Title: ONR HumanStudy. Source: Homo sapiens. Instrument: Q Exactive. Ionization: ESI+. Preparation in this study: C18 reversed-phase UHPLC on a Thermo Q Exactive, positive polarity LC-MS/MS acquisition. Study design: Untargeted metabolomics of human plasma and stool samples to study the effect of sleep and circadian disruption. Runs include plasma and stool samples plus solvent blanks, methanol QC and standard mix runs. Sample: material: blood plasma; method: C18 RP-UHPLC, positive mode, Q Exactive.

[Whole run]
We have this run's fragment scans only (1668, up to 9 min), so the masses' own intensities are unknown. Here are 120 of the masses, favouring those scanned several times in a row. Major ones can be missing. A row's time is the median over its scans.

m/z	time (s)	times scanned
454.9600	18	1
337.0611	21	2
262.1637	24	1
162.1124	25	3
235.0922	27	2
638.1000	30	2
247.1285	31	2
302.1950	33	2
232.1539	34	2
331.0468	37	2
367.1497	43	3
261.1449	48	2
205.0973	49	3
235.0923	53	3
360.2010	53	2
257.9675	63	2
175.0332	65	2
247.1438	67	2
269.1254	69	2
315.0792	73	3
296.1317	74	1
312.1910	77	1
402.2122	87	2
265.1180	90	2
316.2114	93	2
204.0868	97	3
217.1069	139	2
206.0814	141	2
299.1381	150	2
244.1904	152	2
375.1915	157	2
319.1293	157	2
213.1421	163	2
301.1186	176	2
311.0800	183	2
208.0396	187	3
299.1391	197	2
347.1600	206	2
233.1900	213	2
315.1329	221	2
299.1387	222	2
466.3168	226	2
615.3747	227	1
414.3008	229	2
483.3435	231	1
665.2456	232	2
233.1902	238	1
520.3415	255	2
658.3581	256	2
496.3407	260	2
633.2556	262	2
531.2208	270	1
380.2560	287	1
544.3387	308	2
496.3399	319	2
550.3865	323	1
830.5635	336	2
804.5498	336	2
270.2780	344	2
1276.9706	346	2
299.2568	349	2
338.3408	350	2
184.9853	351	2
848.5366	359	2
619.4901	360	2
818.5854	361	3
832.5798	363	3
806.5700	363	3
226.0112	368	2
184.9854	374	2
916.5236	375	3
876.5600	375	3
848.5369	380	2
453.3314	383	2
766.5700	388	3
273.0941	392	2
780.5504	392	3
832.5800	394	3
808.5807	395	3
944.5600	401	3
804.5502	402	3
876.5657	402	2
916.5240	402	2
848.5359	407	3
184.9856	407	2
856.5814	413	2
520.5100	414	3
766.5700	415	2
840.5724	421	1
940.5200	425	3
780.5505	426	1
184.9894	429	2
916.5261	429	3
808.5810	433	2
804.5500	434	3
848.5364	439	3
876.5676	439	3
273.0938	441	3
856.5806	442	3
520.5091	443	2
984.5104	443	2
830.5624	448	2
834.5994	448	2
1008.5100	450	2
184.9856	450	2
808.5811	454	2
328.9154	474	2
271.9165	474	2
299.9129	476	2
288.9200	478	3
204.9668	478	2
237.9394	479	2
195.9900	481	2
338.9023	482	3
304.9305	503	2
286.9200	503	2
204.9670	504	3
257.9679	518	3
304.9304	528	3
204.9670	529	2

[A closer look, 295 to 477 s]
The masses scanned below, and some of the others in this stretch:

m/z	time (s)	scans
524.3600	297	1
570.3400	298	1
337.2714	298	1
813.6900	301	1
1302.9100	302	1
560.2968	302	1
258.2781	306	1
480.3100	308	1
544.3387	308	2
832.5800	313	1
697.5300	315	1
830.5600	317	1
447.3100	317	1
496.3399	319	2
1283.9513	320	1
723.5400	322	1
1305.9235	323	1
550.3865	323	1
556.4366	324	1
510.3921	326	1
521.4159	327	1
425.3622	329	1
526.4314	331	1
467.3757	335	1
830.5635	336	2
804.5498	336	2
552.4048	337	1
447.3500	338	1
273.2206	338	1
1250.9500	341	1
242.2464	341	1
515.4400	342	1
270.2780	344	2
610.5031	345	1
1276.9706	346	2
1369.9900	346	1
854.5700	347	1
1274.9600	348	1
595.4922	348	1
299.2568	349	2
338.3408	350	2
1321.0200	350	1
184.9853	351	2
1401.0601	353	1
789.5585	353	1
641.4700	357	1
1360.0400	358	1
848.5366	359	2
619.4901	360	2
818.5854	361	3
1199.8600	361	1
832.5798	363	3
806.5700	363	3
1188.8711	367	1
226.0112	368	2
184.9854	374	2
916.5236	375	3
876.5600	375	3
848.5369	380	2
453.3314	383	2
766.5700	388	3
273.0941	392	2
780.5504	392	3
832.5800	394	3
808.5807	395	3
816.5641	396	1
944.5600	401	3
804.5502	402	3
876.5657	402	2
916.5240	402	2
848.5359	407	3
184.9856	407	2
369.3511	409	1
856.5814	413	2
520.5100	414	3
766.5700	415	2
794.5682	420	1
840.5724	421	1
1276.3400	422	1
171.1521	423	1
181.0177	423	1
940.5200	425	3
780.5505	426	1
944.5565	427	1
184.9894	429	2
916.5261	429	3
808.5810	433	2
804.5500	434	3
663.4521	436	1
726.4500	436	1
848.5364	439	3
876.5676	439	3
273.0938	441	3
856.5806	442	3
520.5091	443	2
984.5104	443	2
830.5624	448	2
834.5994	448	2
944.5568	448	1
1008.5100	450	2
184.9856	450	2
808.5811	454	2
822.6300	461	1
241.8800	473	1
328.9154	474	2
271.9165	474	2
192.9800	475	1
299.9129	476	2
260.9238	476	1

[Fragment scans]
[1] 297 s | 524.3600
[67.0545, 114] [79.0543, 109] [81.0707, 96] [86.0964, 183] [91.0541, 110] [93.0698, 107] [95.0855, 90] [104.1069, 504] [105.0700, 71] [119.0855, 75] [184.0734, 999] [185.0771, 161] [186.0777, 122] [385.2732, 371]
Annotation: Low-mass fragments fit 119.0855 C9H11+, 105.0700 C8H9+, 104.1069 C5H14NO+, 95.0855 C7H11+, 93.0698 C7H9+, 91.0541 C7H7+, 86.0964 C5H12N+, 81.0707 C6H9+, 79.0543 C6H7+, 67.0545 C5H7+. Often a marker: 104.1069 (choline); isomers are possible.

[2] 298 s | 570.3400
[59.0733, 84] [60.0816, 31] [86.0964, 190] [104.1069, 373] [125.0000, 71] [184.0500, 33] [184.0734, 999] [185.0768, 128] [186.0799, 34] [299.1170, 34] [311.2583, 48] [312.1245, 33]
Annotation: Low-mass fragments fit 104.1069 C5H14NO+, 86.0964 C5H12N+. Often a marker: 104.1069 (choline); isomers are possible.

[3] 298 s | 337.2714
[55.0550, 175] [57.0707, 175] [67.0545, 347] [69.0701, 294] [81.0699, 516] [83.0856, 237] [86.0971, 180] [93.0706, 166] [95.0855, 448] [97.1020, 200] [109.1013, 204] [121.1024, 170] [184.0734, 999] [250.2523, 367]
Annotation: Low-mass fragments fit 109.1013 C8H13+, 97.1020 C7H13+, 95.0855 C7H11+, 93.0706 C7H9+, 86.0971 C5H12N+, 83.0856 C6H11+, 81.0699 C6H9+, 69.0701 C5H9+, 67.0545 C5H7+, 57.0707 C4H9+, 55.0550 C4H7+.

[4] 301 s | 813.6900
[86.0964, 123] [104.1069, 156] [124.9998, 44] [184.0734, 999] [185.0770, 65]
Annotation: Lipid SM 42:2;O2 (C47H93N2O6P, [M+H]+); chains and positions are not fixed. Confidence 0.99.
Peaks:
  86.0964 C5H12N+
  104.1069 C5H14NO+
  124.9998 C2H6O4P+
  184.0734 C5H15NO4P+

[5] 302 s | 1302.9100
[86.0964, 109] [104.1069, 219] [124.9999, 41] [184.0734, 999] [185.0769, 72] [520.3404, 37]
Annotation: Low-mass fragments fit 104.1069 C5H14NO+, 86.0964 C5H12N+. Often a marker: 104.1069 (choline); isomers are possible.

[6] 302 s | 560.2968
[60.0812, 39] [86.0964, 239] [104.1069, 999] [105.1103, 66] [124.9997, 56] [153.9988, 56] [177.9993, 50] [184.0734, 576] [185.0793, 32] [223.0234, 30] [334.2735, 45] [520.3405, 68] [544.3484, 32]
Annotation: Low-mass fragments fit 104.1069 C5H14NO+, 86.0964 C5H12N+. Often a marker: 104.1069 (choline); isomers are possible.

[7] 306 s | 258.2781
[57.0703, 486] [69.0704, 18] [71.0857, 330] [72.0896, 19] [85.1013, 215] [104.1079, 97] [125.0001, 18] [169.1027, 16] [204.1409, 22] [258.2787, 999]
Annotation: Likely formula C16H35NO ([M+H]+, ion C16H36NO+). Confidence 0.98.
Peaks:
  57.0703 C4H9+
  71.0857 C5H11+
  85.1013 C6H13+
  104.1079 C5H14NO+
  258.2787 precursor

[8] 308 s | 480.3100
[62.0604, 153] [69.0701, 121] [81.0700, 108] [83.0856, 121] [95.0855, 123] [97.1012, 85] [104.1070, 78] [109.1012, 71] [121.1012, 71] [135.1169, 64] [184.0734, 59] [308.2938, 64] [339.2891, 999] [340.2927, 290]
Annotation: Composition C23H47NO7P+; not identified further. Confidence 1.00.
Peaks:
  62.0604 C2H8NO+
  69.0701 C5H9+
  81.0700 C6H9+
  83.0856 C6H11+
  95.0855 C7H11+
  97.1012 C7H13+
  104.1070 C5H14NO+
  109.1012 C8H13+
  121.1012 C9H13+
  135.1169 C10H15+
  184.0734 C5H15NO4P+
  308.2938 C20H38NO+
  339.2891 C21H39O3+

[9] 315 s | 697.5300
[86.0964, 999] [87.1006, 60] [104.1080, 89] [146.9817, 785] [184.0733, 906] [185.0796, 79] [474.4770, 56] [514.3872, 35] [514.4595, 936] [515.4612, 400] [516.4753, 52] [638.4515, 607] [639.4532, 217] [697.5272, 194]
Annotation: Composition C37H75N2NaO6P+; not identified further. Confidence 0.92.
Peaks:
  86.0964 C5H12N+
  104.1080 C5H14NO+
  146.9817 C2H5NaO4P+
  638.4515 C34H66NNaO6P+
  697.5272 precursor

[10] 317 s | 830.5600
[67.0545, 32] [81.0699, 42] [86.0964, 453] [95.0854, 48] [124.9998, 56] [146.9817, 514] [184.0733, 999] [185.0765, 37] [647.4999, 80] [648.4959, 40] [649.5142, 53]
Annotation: Composition C46H82NNaO8P+; not identified further. Confidence 0.92.
Peaks:
  81.0699 C6H9+
  86.0964 C5H12N+
  95.0854 C7H11+
  146.9817 C2H5NaO4P+

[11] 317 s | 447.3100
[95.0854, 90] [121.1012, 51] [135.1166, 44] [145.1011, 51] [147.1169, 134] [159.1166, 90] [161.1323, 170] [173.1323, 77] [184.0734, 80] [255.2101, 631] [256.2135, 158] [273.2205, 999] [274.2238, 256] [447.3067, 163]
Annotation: Likely formula C27H42O5 ([M+H]+, ion C27H43O5+). Confidence 0.96. Likely class: Steroids and steroid derivatives.
Peaks:
  95.0854 C7H11+
  121.1012 C9H13+
  135.1166 C10H15+
  145.1011 C11H13+
  147.1169 C11H15+
  159.1166 C12H15+
  161.1323 C12H17+
  173.1323 C13H17+
  255.2101 C19H27+
  273.2205 C19H29O+
  447.3067 precursor

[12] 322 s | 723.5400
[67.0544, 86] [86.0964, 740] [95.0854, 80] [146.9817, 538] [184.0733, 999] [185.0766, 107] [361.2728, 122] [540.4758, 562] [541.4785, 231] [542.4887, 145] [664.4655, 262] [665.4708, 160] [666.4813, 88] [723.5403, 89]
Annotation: Composition C39H77N2NaO6P+; not identified further. Confidence 0.99.
Peaks:
  67.0544 C5H7+
  86.0964 C5H12N+
  95.0854 C7H11+
  146.9817 C2H5NaO4P+
  664.4655 C36H68NNaO6P+
  666.4813 C36H70NNaO6P+
  723.5403 precursor

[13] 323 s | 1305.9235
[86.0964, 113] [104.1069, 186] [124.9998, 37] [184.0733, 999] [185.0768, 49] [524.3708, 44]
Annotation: Low-mass fragments fit 104.1069 C5H14NO+, 86.0964 C5H12N+. Often a marker: 104.1069 (choline); isomers are possible.

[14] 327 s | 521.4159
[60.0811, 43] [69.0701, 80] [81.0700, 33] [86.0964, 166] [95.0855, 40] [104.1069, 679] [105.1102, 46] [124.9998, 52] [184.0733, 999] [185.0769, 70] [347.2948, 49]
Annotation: Low-mass fragments fit 104.1069 C5H14NO+, 86.0964 C5H12N+, 69.0701 C5H9+. Often a marker: 104.1069 (choline); isomers are possible.

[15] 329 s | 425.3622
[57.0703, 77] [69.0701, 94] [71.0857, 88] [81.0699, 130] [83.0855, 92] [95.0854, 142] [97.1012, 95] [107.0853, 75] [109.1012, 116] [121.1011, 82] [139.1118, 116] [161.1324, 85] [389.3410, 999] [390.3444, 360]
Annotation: Likely formula C26H48O4 ([M+H]+, ion C26H49O4+). Confidence 0.96.
Peaks:
  57.0703 C4H9+
  69.0701 C5H9+
  71.0857 C5H11+
  81.0699 C6H9+
  83.0855 C6H11+
  95.0854 C7H11+
  97.1012 C7H13+
  107.0853 C8H11+
  109.1012 C8H13+
  121.1011 C9H13+
  139.1118 C9H15O+
  161.1324 C12H17+
  389.3410 C26H45O2+

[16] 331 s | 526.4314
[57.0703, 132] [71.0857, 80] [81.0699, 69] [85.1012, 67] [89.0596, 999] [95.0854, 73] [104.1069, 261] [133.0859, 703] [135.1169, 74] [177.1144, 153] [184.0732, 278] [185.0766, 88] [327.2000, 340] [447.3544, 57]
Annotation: Composition C27H60NO8+; not identified further. Confidence 0.99.
Peaks:
  57.0703 C4H9+
  71.0857 C5H11+
  81.0699 C6H9+
  85.1012 C6H13+
  95.0854 C7H11+
  135.1169 C10H15+
  327.2000 C14H31O8+

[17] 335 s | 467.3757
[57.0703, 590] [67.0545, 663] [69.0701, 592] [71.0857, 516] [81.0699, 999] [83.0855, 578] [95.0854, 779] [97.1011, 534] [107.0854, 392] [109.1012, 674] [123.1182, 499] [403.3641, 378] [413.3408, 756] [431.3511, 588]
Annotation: Composition C28H51O5+; not identified further. Confidence 0.99.
Peaks:
  57.0703 C4H9+
  67.0545 C5H7+
  69.0701 C5H9+
  71.0857 C5H11+
  81.0699 C6H9+
  83.0855 C6H11+
  95.0854 C7H11+
  97.1011 C7H13+
  107.0854 C8H11+
  109.1012 C8H13+
  413.3408 C28H45O2+
  431.3511 C28H47O3+

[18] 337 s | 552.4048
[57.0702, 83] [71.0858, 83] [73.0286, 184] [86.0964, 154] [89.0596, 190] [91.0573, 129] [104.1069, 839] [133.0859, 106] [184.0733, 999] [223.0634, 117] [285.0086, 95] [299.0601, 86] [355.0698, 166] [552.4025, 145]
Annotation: lysophosphatidylcholine; LPC 20:0; C28H58NO7P; [M+H]+.
Peaks:
  57.0702 C4H9+
  71.0858 C5H11+
  73.0286 C3H5O2+
  86.0964 C5H12N+
  104.1069 C5H14NO+
  184.0733 C5H15NO4P+
  552.4025 precursor

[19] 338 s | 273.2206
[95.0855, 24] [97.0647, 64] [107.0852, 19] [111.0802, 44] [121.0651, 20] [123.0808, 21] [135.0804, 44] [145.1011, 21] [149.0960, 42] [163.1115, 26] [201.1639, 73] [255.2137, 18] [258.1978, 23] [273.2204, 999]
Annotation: Likely formula C19H28O ([M+H]+, ion C19H29O+). Confidence 0.90.
Peaks:
  95.0855 C7H11+
  97.0647 C6H9O+
  107.0852 C8H11+
  111.0802 C7H11O+
  121.0651 C8H9O+
  123.0808 C8H11O+
  135.0804 C9H11O+
  145.1011 C11H13+
  149.0960 C10H13O+
  163.1115 C11H15O+
  201.1639 C15H21+
  258.1978 C18H26O+•
  273.2204 precursor

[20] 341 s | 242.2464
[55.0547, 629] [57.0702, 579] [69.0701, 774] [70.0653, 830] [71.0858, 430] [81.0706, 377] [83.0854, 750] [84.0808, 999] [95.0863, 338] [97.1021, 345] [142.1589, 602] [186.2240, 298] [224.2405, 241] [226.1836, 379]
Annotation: Ion C15H32NO+; neutral C15H31NO, RDBE 1; structure open.
Peaks:
  55.0547 C4H7+
  57.0702 C4H9+
  69.0701 C5H9+
  70.0653 C4H8N+
  71.0858 C5H11+
  81.0706 C6H9+
  83.0854 C6H11+
  84.0808 C5H10N+
  95.0863 C7H11+
  97.1021 C7H13+
  142.1589 C9H20N+

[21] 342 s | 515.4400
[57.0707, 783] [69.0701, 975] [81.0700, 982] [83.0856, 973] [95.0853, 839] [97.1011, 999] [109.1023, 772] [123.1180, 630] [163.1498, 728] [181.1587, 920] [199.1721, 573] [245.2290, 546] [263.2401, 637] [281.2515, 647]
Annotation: Low-mass fragments fit 123.1180 C9H15+, 109.1023 C8H13+, 97.1011 C7H13+, 95.0853 C7H11+, 83.0856 C6H11+, 81.0700 C6H9+, 69.0701 C5H9+, 57.0707 C4H9+.

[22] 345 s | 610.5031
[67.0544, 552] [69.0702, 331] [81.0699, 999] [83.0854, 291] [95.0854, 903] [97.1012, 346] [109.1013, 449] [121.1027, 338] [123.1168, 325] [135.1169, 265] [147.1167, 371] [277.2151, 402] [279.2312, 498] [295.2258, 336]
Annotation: Composition C36H68NO6+; not identified further. Confidence 0.92.
Peaks:
  67.0544 C5H7+
  69.0702 C5H9+
  81.0699 C6H9+
  83.0854 C6H11+
  95.0854 C7H11+
  97.1012 C7H13+
  109.1013 C8H13+
  123.1168 C9H15+
  135.1169 C10H15+
  147.1167 C11H15+
  277.2151 C18H29O2+
  279.2312 C18H31O2+
  295.2258 C18H31O3+

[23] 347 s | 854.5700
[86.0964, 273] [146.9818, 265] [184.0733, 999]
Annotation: Lipid PC 42:10 (C50H80NO8P, [M+H]+); chains and positions are not fixed. Confidence 0.95.
Peaks:
  86.0964 C5H12N+
  184.0733 C5H15NO4P+

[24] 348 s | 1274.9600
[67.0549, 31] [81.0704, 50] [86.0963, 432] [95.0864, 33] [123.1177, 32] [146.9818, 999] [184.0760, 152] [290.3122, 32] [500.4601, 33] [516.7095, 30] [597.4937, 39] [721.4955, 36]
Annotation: Low-mass fragments fit 86.0963 C5H12N+, 81.0704 C6H9+.

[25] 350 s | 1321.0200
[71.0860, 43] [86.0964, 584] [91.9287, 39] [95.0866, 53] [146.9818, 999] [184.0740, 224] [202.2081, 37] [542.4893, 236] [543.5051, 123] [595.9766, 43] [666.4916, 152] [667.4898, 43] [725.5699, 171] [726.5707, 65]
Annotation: Low-mass fragments fit 95.0866 C7H11+, 86.0964 C5H12N+.

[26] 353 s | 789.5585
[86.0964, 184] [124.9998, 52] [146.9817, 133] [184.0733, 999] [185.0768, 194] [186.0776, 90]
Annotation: Tentative composition C44H80NNaO7P+. What was isolated is the M+1 isotope of that ion. Confidence 0.83.

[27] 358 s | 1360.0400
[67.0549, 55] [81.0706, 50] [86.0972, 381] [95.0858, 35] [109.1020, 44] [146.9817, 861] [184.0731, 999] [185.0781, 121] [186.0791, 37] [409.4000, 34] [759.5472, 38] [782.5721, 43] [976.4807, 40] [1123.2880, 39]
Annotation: Low-mass fragments fit 86.0972 C5H12N+, 67.0549 C5H7+.

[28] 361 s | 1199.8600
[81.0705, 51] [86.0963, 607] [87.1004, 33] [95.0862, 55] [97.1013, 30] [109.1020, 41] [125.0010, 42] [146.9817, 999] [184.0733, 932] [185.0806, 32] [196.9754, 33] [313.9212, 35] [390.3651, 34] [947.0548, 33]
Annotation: Low-mass fragments fit 95.0862 C7H11+, 86.0963 C5H12N+, 81.0705 C6H9+.

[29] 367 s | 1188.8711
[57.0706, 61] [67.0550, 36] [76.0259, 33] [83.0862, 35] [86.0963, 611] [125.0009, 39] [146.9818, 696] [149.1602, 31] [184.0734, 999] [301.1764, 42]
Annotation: Low-mass fragments fit 86.0963 C5H12N+, 57.0706 C4H9+.

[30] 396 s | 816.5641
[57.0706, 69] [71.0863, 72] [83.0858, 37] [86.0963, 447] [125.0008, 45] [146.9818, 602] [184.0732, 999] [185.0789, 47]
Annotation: Low-mass fragments fit 86.0963 C5H12N+, 71.0863 C5H11+, 57.0706 C4H9+.

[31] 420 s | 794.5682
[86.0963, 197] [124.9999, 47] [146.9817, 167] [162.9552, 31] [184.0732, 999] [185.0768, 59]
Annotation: Tentative composition C45H81NO8P+.
Peaks:
  86.0963 C5H12N+
  124.9999 C2H6O4P+
  184.0732 C5H15NO4P+

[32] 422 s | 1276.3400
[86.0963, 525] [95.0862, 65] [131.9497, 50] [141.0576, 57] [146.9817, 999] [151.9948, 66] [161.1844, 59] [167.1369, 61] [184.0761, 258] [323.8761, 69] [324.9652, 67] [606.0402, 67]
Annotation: Low-mass fragments fit 95.0862 C7H11+, 86.0963 C5H12N+.

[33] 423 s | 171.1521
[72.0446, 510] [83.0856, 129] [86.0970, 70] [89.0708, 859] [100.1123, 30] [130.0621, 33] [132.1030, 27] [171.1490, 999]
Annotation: No confident match or formula.

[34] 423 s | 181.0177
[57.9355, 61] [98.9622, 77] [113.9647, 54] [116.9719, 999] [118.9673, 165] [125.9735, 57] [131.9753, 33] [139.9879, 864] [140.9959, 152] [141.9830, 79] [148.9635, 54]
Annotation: Reads as inorganic or metal-containing ion. Confidence 0.80.

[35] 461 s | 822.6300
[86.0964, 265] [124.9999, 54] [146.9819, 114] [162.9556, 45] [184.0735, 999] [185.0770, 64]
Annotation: Probably PC O-40:5, C48H88NO7P, as [M+H]+. Confidence 0.89.
Peaks:
  86.0964 C5H12N+
  124.9999 C2H6O4P+
  184.0735 C5H15NO4P+

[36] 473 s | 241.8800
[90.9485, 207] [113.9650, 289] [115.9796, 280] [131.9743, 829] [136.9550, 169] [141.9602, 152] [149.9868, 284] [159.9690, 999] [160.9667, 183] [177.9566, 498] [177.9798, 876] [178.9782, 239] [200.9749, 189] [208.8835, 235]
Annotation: Reads as inorganic or metal-containing ion. Confidence 0.80.

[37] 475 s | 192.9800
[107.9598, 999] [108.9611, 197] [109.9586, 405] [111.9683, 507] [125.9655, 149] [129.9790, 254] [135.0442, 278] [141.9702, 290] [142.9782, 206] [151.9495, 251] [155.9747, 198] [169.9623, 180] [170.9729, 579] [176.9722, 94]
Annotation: Reads as inorganic or metal-containing ion. Confidence 0.80.

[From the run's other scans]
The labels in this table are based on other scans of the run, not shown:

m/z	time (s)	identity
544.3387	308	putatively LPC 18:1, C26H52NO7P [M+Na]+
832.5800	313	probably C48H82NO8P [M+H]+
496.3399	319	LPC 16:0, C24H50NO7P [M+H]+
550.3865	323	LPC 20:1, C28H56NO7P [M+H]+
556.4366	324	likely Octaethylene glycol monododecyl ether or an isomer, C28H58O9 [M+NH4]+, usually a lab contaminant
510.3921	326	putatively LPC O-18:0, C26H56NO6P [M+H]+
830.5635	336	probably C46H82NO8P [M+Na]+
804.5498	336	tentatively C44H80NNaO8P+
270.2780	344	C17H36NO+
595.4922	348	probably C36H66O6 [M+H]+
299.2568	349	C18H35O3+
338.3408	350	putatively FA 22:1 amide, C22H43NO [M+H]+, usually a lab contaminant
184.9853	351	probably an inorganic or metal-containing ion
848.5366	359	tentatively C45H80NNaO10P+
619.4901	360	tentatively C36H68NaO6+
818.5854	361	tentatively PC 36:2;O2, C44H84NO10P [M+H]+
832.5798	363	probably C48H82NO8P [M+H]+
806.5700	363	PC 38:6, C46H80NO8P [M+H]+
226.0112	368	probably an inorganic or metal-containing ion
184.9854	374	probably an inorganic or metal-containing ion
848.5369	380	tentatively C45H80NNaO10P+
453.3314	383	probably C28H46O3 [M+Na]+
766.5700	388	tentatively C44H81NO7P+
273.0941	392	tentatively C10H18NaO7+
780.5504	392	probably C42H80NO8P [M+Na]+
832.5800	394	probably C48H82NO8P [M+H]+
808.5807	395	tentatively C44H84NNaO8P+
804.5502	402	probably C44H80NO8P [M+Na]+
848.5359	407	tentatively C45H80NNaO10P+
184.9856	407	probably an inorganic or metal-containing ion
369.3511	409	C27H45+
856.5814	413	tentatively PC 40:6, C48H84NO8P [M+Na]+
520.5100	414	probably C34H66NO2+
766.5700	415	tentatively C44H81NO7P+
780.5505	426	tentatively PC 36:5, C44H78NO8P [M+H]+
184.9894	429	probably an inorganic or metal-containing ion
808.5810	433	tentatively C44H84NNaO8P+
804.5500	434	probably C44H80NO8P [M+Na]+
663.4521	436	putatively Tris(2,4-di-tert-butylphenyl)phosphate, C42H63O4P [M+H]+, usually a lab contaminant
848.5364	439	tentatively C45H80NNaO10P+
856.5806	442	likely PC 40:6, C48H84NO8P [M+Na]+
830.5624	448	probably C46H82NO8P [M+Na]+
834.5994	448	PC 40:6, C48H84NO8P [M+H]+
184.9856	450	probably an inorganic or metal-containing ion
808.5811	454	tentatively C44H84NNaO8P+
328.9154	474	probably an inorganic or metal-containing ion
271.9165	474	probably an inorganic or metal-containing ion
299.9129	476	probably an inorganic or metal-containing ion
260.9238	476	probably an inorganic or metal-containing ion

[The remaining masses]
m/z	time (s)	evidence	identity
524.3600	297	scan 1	unknown
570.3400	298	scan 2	unknown
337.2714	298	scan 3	unknown
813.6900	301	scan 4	SM 42:2;O2, C47H93N2O6P [M+H]+
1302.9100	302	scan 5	unknown
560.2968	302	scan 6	unknown
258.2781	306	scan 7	probably C16H35NO [M+H]+
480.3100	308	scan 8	C23H47NO7P+
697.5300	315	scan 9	C37H75N2NaO6P+
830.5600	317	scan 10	C46H82NNaO8P+
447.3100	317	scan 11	probably C27H42O5 [M+H]+
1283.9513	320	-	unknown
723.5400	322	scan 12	C39H77N2NaO6P+
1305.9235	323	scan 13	unknown
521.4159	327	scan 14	unknown
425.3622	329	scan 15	probably C26H48O4 [M+H]+
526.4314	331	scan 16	C27H60NO8+
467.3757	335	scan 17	C28H51O5+
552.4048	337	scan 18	LPC 20:0, C28H58NO7P [M+H]+
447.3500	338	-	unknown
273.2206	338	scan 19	probably C19H28O [M+H]+
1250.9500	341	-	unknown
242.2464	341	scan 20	C15H32NO+
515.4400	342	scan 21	unknown
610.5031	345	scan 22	C36H68NO6+
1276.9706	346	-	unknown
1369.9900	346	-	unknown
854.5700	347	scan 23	PC 42:10, C50H80NO8P [M+H]+
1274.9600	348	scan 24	unknown
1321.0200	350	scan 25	unknown
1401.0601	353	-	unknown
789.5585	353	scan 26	perhaps an isotope peak of C44H80NNaO7P+
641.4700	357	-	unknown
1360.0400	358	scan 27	unknown
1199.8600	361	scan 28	unknown
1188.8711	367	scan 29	unknown
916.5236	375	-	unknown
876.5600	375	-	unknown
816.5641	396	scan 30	unknown
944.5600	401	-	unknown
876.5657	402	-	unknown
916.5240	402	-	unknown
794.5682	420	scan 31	tentatively C45H81NO8P+
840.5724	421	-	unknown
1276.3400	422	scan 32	unknown
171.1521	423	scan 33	unknown
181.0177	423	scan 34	probably an inorganic or metal-containing ion
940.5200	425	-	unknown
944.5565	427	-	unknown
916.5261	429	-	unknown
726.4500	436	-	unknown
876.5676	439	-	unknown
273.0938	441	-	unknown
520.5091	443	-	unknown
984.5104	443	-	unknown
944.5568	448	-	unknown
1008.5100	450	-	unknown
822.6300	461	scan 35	likely PC O-40:5, C48H88NO7P [M+H]+
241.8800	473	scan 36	probably an inorganic or metal-containing ion
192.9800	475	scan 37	probably an inorganic or metal-containing ion